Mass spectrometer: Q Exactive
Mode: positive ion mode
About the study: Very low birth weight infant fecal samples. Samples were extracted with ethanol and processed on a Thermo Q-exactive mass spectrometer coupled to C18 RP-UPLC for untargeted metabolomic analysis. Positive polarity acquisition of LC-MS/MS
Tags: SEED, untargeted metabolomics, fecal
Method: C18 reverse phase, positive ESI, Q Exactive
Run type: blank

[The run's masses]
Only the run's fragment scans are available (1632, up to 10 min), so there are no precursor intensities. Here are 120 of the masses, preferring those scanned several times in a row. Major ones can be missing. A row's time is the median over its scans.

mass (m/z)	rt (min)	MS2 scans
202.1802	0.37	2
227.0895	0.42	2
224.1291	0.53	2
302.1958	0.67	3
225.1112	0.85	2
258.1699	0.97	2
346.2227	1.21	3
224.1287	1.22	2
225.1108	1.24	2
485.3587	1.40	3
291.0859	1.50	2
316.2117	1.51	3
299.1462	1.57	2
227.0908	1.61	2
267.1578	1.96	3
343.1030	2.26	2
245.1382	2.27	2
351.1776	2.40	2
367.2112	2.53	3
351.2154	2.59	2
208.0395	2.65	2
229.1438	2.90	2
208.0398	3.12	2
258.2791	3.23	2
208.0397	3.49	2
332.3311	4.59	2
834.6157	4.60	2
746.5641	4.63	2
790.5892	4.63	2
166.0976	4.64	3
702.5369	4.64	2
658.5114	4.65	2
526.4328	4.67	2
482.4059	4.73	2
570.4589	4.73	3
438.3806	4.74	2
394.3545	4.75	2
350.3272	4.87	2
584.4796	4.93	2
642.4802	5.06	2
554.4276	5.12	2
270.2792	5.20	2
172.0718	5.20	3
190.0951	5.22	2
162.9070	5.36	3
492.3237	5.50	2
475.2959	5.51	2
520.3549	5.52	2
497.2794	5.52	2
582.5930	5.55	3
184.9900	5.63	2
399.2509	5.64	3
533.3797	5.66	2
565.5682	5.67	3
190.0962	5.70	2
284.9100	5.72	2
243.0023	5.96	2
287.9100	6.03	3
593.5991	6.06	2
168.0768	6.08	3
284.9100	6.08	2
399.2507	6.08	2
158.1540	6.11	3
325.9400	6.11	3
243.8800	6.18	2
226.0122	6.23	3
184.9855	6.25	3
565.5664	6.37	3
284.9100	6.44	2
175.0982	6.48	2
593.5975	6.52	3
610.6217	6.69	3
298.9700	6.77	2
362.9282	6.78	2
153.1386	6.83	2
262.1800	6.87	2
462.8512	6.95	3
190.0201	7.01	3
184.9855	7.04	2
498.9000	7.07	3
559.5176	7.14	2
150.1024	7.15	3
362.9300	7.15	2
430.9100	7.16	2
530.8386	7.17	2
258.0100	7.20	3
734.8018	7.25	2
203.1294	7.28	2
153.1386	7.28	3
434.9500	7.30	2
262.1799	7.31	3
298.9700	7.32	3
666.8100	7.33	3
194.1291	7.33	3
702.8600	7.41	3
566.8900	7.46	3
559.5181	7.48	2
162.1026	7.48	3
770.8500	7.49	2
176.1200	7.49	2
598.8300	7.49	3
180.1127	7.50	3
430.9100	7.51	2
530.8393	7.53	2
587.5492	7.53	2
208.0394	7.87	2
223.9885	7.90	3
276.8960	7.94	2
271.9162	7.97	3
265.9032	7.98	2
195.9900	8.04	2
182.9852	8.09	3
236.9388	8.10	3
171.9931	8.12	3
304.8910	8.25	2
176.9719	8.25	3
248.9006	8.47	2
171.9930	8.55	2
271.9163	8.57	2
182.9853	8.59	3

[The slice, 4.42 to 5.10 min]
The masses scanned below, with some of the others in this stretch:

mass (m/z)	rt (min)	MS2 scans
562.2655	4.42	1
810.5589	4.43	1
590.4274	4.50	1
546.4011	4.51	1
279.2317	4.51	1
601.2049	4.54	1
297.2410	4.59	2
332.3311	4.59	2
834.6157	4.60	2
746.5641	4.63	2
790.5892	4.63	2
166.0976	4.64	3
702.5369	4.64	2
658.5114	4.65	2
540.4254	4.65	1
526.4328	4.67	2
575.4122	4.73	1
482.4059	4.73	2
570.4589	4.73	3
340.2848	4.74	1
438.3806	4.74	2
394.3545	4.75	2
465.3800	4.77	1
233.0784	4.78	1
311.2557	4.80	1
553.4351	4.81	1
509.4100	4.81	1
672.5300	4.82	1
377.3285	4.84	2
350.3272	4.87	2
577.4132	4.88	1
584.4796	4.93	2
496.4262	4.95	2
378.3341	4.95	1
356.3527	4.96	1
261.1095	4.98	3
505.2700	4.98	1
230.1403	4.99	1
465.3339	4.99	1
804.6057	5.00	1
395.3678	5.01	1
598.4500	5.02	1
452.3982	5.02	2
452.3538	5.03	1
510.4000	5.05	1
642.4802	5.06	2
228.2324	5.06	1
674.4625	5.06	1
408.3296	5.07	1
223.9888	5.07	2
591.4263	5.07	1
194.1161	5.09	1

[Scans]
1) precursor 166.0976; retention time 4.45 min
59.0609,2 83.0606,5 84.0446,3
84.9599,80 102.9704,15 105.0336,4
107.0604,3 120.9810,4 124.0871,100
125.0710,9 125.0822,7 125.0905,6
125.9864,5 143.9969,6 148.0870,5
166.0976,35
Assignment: Ion formula probably C8H12N3O+.
Assigned peaks:
- 166.0976: precursor
- 148.0870: C8H10N3+
- 125.0710: C6H9N2O+
- 124.0871: C6H10N3+
- 83.0606: C4H7N2+
Chance of each structure for C8H11N3O [M+H]+:
- N-(4,6-dimethylpyrimidin-2-yl)acetamide, CC(=O)Nc1nc(C)cc(C)n1 0.04
- 1-(4,6-dimethyl-1,3,5-triazin-2-yl)propan-2-one, CC(=O)Cc1nc(C)nc(C)n1 0.03
- N-(2,6-dimethylpyrimidin-4-yl)acetamide, CC(=O)Nc1cc(C)nc(C)n1 (in silico) 0.03
- none of these 0.90

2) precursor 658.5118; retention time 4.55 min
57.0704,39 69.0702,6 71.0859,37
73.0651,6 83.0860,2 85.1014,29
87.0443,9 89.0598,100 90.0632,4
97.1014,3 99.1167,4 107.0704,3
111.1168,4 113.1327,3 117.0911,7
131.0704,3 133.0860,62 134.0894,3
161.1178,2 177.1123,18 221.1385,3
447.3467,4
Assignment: [M+NH4]+ of C33H68O11; a weak lead is C13-Alcohol-10-ethoxylate, CCCCCCCCCCCCCOCCOCCOCCOCCOCCOCCOCCOCCOCCOCCO or something close to it. Class: Organooxygen compounds.
Assigned peaks:
- 177.1123: C8H17O4+
- 133.0860: C6H13O3+
- 117.0911: C6H13O2+
- 99.1167: C7H15+
- 89.0598: C4H9O2+
- 87.0443: C4H7O2+
- 85.1014: C6H13+
- 73.0651: C4H9O+
- 71.0859: C5H11+
- 69.0702: C5H9+
- 57.0704: C4H9+
Chance of each structure for C33H68O11 [M+NH4]+:
- C13-Alcohol-10-ethoxylate, CCCCCCCCCCCCCOCCOCCOCCOCCOCCOCCOCCOCCOCCOCCO 0.38
- CC(C)CCCCCCCCCCOCCOCCOCCOCCOCCOCCOCCOCCOCCOCCO 0.04
- none of these 0.58

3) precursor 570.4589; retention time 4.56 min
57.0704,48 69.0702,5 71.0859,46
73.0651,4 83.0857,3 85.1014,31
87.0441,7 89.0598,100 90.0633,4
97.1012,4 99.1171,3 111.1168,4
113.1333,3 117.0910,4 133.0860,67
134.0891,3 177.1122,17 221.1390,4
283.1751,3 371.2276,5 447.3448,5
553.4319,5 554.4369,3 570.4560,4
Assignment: [M+NH4]+ of C29H60O9; a weak lead is CCCCCCCCCCCCCOCCOCCOCCOCCOCCOCCOCCOCCO or something close to it. Class: Organooxygen compounds.
Assigned peaks:
- 570.4560: precursor
- 553.4319: C29H61O9+
- 371.2276: C16H35O9+
- 177.1122: C8H17O4+
- 133.0860: C6H13O3+
- 117.0910: C6H13O2+
- 111.1168: C8H15+
- 89.0598: C4H9O2+
- 87.0441: C4H7O2+
- 85.1014: C6H13+
- 71.0859: C5H11+
- 69.0702: C5H9+
- 57.0704: C4H9+
Chance of each structure for C29H60O9 [M+NH4]+:
- CCCCCCCCCCCCCOCCOCCOCCOCCOCCOCCOCCOCCO 0.41
- CC(C)CCCCCCCCCCOCCOCCOCCOCCOCCOCCOCCOCCO 0.10
- none of these 0.49

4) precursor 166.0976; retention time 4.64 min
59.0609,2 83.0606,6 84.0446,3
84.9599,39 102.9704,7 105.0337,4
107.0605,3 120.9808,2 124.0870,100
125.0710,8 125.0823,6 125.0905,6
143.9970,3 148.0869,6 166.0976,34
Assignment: Likely formula C8H11N3O ([M+H]+, ion C8H12N3O+).
Assigned peaks:
- 166.0976: precursor
- 148.0869: C8H10N3+
- 125.0710: C6H9N2O+
- 124.0870: C6H10N3+
- 83.0606: C4H7N2+
Chance of each structure for C8H11N3O [M+H]+:
- N-(2,4-diaminophenyl)acetamide, CC(=O)Nc1ccc(N)cc1N 0.08
- CC(=O)Nc1cnc(C)nc1C (in silico) 0.05
- N-(2,5-dimethylpyrimidin-4-yl)acetamide, CC(=O)Nc1nc(C)ncc1C (in silico) 0.03
- none of these 0.84

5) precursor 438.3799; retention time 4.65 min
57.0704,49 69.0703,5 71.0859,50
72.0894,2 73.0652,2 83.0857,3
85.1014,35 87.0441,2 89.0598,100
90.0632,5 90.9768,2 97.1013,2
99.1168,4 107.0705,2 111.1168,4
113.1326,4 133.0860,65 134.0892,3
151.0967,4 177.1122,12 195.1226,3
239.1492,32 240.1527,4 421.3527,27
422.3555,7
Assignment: Likely formula C23H48O6 ([M+NH4]+, ion C23H52NO6+). Class: Organooxygen compounds.
Assigned peaks:
- 421.3527: C23H49O6+
- 239.1492: C10H23O6+
- 151.0967: C6H15O4+
- 111.1168: C8H15+
- 99.1168: C7H15+
- 85.1014: C6H13+
- 71.0859: C5H11+
- 69.0703: C5H9+
- 57.0704: C4H9+

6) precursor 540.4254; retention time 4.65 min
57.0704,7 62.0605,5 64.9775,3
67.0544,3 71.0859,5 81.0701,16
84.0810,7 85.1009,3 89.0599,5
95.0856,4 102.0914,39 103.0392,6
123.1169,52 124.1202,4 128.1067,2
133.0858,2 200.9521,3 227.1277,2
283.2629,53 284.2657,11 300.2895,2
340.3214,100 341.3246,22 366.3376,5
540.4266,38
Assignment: Likely formula C31H57NO6 ([M+H]+, ion C31H58NO6+). Class: Fatty Acyls.
Assigned peaks:
- 540.4266: precursor
- 366.3376: C23H44NO2+
- 340.3214: C21H42NO2+
- 283.2629: C18H35O2+
- 123.1169: C9H15+
- 103.0392: C4H7O3+
- 102.0914: C5H12NO+
- 84.0810: C5H10N+
- 81.0701: C6H9+
- 71.0859: C5H11+
- 62.0605: C2H8NO+
- 57.0704: C4H9+
Chance of each structure for C31H57NO6 [M+H]+:
- CCCCCCCCCCCCCCCC(=O)OCCN1C(C)(C)CC(OC(=O)CCC(=O)O)CC1(C)C (in silico) 0.23
- none of these 0.77

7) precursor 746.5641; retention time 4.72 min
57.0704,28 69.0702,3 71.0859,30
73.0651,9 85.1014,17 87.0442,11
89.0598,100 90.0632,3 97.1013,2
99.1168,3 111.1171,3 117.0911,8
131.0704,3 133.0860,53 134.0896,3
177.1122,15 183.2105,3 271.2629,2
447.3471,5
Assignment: Likely formula C37H76O13 ([M+NH4]+, ion C37H80NO13+). Class: Organooxygen compounds.
Assigned peaks:
- 177.1122: C8H17O4+
- 133.0860: C6H13O3+
- 117.0911: C6H13O2+
- 89.0598: C4H9O2+
- 87.0442: C4H7O2+
- 85.1014: C6H13+
- 73.0651: C4H9O+
- 71.0859: C5H11+
- 57.0704: C4H9+

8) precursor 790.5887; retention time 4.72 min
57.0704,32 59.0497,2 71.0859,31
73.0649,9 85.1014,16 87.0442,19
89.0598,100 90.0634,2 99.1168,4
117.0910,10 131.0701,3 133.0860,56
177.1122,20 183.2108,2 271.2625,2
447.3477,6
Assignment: Likely formula C39H80O14 ([M+NH4]+, ion C39H84NO14+). Class: Organooxygen compounds.
Assigned peaks:
- 177.1122: C8H17O4+
- 133.0860: C6H13O3+
- 117.0910: C6H13O2+
- 99.1168: C7H15+
- 89.0598: C4H9O2+
- 87.0442: C4H7O2+
- 85.1014: C6H13+
- 73.0649: C4H9O+
- 71.0859: C5H11+
- 57.0704: C4H9+
Chance of each structure for C39H80O14 [M+NH4]+:
- CCCCCCCCCCCCCOCCOCCOCCOCCOCCOCCOCCOCCOCCOCCOCCOCCOCCO 0.26
- CC(C)CCCCCCCCCCOCCOCCOCCOCCOCCOCCOCCOCCOCCOCCOCCOCCOCCO 0.05
- none of these 0.69

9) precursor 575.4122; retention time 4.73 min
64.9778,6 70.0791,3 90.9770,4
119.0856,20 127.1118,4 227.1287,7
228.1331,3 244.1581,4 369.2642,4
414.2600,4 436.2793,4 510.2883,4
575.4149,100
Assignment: Appears at about the same time as scan 3, and the two masses fit one molecule, C29H60O9, as [M+NH4]+ there and [M+Na]+ here. So this ion is probably C29H60NaO9+.
Assigned peaks:
- 575.4149: precursor
- 227.1287: C12H19O4+
- 127.1118: C8H15O+
- 119.0856: C9H11+

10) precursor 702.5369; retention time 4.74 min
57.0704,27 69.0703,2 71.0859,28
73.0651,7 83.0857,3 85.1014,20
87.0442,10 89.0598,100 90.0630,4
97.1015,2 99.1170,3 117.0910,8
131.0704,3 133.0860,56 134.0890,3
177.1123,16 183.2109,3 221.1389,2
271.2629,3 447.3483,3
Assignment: Likely formula C35H72O12 ([M+NH4]+, ion C35H76NO12+). Class: Organooxygen compounds.
Assigned peaks:
- 177.1123: C8H17O4+
- 133.0860: C6H13O3+
- 117.0910: C6H13O2+
- 89.0598: C4H9O2+
- 87.0442: C4H7O2+
- 85.1014: C6H13+
- 73.0651: C4H9O+
- 71.0859: C5H11+
- 57.0704: C4H9+

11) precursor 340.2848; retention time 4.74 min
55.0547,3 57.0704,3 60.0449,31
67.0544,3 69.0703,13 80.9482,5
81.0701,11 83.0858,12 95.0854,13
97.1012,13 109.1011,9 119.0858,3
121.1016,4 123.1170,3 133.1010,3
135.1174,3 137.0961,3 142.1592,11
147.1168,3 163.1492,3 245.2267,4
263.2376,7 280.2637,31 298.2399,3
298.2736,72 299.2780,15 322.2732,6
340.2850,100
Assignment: Likely formula C20H37NO3 ([M+H]+, ion C20H38NO3+). Class: Fatty Acyls.
Assigned peaks:
- 340.2850: precursor
- 322.2732: C20H36NO2+
- 298.2736: C18H36NO2+
- 280.2637: C18H34NO+
- 263.2376: C18H31O+
- 245.2267: C18H29+
- 147.1168: C11H15+
- 142.1592: C9H20N+
- 133.1010: C10H13+
- 121.1016: C9H13+
- 109.1011: C8H13+
- 97.1012: C7H13+
- 95.0854: C7H11+
- 83.0858: C6H11+
- 81.0701: C6H9+
- 69.0703: C5H9+
- 67.0544: C5H7+
- 60.0449: C2H6NO+
- 57.0704: C4H9+

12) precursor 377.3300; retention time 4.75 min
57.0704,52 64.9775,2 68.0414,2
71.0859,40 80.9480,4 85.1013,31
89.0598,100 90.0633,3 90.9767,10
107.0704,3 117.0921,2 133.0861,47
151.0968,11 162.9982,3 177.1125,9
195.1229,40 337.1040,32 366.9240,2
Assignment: By mass alone: 89.0598 C4H9O2+, 85.1013 C6H13+, 71.0859 C5H11+, 57.0704 C4H9+. Often a marker: 89.0598 (polyethylene glycol unit); isomers are possible.

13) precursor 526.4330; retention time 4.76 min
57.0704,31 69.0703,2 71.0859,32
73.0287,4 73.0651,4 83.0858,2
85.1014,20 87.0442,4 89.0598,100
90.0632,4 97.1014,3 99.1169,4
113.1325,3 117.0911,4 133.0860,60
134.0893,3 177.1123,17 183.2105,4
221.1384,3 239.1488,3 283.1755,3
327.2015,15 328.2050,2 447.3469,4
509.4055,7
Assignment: [M+NH4]+ of C27H56O8; a weak lead is CCCCCCCCCCCCCOCCOCCOCCOCCOCCOCCOCCO or something close to it. Class: Organooxygen compounds.
Assigned peaks:
- 509.4055: C27H57O8+
- 327.2015: C14H31O8+
- 87.0442: C4H7O2+
- 85.1014: C6H13+
- 73.0287: C3H5O2+
- 71.0859: C5H11+
- 57.0704: C4H9+

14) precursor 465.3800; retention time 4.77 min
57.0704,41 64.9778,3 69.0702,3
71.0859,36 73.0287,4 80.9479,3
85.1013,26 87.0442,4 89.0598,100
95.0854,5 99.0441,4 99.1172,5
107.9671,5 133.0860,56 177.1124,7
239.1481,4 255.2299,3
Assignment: Ion formula C25H53O7+; adduct and structure open. Class: Organooxygen compounds.
Assigned peaks:
- 239.1481: C10H23O6+
- 99.1172: C7H15+
- 95.0854: C7H11+
- 85.1013: C6H13+
- 71.0859: C5H11+
- 57.0704: C4H9+

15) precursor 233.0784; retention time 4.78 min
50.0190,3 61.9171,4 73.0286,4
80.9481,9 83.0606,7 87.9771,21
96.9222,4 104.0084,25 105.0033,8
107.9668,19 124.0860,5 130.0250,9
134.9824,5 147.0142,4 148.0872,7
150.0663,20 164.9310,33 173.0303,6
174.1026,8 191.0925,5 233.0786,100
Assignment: Ion formula C11H14NaO4+; adduct and structure open. This ion alone may not settle the call.

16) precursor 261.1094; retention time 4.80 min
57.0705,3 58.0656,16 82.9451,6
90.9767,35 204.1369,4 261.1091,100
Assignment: Ion formula probably C13H18NaO4+. This ion alone may not settle the call.

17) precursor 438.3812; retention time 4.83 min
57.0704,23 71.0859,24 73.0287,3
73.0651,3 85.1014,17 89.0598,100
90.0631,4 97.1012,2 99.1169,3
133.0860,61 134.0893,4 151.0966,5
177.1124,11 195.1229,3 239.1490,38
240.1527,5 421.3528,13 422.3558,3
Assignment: Likely formula C23H48O6 ([M+NH4]+, ion C23H52NO6+). Class: Organooxygen compounds.
Assigned peaks:
- 421.3528: C23H49O6+
- 239.1490: C10H23O6+
- 151.0966: C6H15O4+
- 85.1014: C6H13+
- 71.0859: C5H11+
- 57.0704: C4H9+

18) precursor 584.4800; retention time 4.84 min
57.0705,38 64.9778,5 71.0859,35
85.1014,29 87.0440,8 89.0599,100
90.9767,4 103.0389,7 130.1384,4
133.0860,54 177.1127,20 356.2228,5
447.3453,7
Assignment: By mass alone: 103.0389 C4H7O3+, 89.0599 C4H9O2+, 87.0440 C4H7O2+, 85.1014 C6H13+, 71.0859 C5H11+, 57.0705 C4H9+. Often a marker: 89.0599 (polyethylene glycol unit); isomers are possible.

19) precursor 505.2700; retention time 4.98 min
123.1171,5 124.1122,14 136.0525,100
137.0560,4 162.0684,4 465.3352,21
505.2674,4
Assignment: By mass alone: 124.1122 C8H14N+, 123.1171 C9H15+. Candidate ion formulas, none certain: C30H37N2O5+, score 0.33.

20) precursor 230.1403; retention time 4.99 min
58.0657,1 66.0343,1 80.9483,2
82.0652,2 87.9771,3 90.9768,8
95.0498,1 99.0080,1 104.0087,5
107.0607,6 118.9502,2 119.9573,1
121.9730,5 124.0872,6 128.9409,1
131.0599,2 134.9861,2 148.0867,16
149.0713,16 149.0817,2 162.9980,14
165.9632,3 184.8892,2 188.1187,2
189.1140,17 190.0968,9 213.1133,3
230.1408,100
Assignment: Ion formula probably C12H16N5+.

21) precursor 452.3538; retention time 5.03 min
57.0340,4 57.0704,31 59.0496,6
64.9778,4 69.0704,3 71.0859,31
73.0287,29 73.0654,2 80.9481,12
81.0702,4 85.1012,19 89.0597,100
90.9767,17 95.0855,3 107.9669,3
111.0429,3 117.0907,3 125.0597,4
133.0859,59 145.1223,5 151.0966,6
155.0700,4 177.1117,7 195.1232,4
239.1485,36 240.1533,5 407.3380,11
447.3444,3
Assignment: By mass alone: 89.0597 C4H9O2+, 85.1012 C6H13+, 73.0287 C3H5O2+, 71.0859 C5H11+, 59.0496 C3H7O+, 57.0704 C4H9+. Often a marker: 89.0597 (polyethylene glycol unit); isomers are possible.

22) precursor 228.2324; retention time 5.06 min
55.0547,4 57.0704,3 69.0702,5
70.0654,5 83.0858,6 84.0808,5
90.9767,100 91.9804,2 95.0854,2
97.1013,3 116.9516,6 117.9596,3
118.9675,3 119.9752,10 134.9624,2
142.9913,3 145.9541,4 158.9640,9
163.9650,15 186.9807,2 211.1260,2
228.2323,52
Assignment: Ion formula probably C14H30NO+. This scan alone may not settle the call. Much of the strong signal is not assigned to this ion.

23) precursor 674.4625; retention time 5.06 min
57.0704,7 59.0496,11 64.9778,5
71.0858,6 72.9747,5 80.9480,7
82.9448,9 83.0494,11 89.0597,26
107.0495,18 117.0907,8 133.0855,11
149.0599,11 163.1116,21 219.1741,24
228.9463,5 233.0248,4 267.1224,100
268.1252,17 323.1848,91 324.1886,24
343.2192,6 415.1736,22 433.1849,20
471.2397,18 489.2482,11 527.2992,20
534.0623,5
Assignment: [M+NH4]+ of C39H60O8, probably CC(C)(C)c1cc(CCC(=O)OCC(CO)(CO)COC(=O)CCc2cc(C(C)(C)C)c(O)c(C(C)(C)C)c2)cc(C(C)(C)C)c1O. Class: Benzene and substituted derivatives.
Assigned peaks:
- 489.2482: C27H37O8+
- 433.1849: C23H29O8+
- 323.1848: C18H27O5+
- 267.1224: C14H19O5+
- 219.1741: C15H23O+
- 163.1116: C11H15O+
- 149.0599: C9H9O2+
- 117.0907: C6H13O2+
- 107.0495: C7H7O+ hydroxybenzyl
- 83.0494: C5H7O+
- 71.0858: C5H11+
- 59.0496: C3H7O+
- 57.0704: C4H9+
Chance of each structure for C39H60O8 [M+NH4]+:
- CC(C)(C)c1cc(CCC(=O)OCC(CO)(CO)COC(=O)CCc2cc(C(C)(C)C)c(O)c(C(C)(C)C)c2)cc(C(C)(C)C)c1O 0.74
- none of these 0.26

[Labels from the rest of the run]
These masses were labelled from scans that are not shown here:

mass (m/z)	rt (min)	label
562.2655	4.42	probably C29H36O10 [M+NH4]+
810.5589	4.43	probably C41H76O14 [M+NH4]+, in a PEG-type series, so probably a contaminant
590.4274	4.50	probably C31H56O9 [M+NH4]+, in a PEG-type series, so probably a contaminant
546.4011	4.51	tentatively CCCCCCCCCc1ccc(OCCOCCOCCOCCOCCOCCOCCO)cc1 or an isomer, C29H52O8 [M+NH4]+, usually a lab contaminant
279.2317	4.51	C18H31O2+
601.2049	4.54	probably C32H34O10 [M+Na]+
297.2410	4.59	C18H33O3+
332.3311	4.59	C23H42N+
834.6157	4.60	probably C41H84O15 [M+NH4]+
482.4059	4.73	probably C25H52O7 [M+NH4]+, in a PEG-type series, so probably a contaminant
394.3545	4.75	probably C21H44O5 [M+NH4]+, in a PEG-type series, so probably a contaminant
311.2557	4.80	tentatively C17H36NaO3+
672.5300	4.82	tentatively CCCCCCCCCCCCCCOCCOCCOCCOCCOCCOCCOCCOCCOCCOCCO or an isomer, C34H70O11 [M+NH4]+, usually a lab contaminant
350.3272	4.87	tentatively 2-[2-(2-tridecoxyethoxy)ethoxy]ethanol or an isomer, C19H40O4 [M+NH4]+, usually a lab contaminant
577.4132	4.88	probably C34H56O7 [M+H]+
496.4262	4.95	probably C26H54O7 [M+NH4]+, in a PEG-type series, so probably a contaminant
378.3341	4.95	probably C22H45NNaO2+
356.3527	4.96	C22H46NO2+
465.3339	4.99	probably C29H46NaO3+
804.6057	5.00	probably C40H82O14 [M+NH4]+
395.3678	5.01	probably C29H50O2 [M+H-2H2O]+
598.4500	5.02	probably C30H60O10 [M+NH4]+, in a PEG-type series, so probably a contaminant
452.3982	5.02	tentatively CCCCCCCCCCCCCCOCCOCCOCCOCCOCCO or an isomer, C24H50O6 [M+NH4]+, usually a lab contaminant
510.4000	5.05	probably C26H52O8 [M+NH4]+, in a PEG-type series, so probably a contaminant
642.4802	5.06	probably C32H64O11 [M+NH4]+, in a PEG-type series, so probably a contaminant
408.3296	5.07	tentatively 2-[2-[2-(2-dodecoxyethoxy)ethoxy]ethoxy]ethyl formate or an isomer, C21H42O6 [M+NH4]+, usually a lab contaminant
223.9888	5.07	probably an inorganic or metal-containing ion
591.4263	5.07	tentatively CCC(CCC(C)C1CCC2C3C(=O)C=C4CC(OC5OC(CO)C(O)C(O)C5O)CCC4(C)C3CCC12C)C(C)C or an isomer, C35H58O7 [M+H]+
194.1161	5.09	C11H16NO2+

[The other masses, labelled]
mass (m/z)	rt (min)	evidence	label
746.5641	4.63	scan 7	probably C37H76O13 [M+NH4]+
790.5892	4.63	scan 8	probably C39H80O14 [M+NH4]+
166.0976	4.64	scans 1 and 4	probably C8H11N3O [M+H]+
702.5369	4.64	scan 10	probably C35H72O12 [M+NH4]+
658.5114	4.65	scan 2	tentatively C13-Alcohol-10-ethoxylate or an isomer, C33H68O11 [M+NH4]+, usually a lab contaminant
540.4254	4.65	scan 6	probably C31H57NO6 [M+H]+
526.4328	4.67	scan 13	tentatively CCCCCCCCCCCCCOCCOCCOCCOCCOCCOCCOCCO or an isomer, C27H56O8 [M+NH4]+, usually a lab contaminant
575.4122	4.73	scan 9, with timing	probably [M+Na]+ of the molecule that gives 570.4589 (tentatively CCCCCCCCCCCCCOCCOCCOCCOCCOCCOCCOCCOCCO or an isomer), usually a lab contaminant
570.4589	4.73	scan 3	tentatively CCCCCCCCCCCCCOCCOCCOCCOCCOCCOCCOCCOCCO or an isomer, C29H60O9 [M+NH4]+, usually a lab contaminant
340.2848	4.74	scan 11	probably C20H37NO3 [M+H]+
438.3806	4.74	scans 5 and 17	probably C23H48O6 [M+NH4]+, in a PEG-type series, so probably a contaminant
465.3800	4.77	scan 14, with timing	probably [M+H]+ of the molecule that gives 482.4059 (C25H52O7), in a PEG-type series, so probably a contaminant
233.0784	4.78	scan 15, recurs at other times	probably C11H14NaO4+ (perhaps background, or a peak's tail)
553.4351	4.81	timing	probably [M+H]+ of the molecule that gives 570.4589 (tentatively CCCCCCCCCCCCCOCCOCCOCCOCCOCCOCCOCCOCCO or an isomer), usually a lab contaminant
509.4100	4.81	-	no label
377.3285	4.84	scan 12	no label
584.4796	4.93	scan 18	no label
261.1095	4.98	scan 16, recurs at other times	tentatively C13H18NaO4+ (perhaps background, or a peak's tail)
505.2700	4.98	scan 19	no label
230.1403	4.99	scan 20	tentatively C12H16N5+
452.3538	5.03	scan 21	no label
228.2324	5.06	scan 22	tentatively C14H30NO+ (the spectrum may be mixed)
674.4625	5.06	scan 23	likely CC(C)(C)c1cc(CCC(=O)OCC(CO)(CO)COC(=O)CCc2cc(C(C)(C)C)c(O)c(C(C)(C)C)c2)cc(C(C)(C)C)c1O, C39H60O8 [M+NH4]+, usually a lab contaminant

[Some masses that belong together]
- At 4.73 min, 2 masses probably come from one molecule, C25H52O7, in a PEG-type series, so probably a contaminant: 482.4059 [M+NH4]+ and 465.3800 [M+H]+.
- At 4.73 min, 3 masses probably come from one molecule, tentatively CCCCCCCCCCCCCOCCOCCOCCOCCOCCOCCOCCOCCO or an isomer (C29H60O9), usually a lab contaminant: 570.4589 [M+NH4]+, 553.4351 [M+H]+ and 575.4122 [M+Na]+.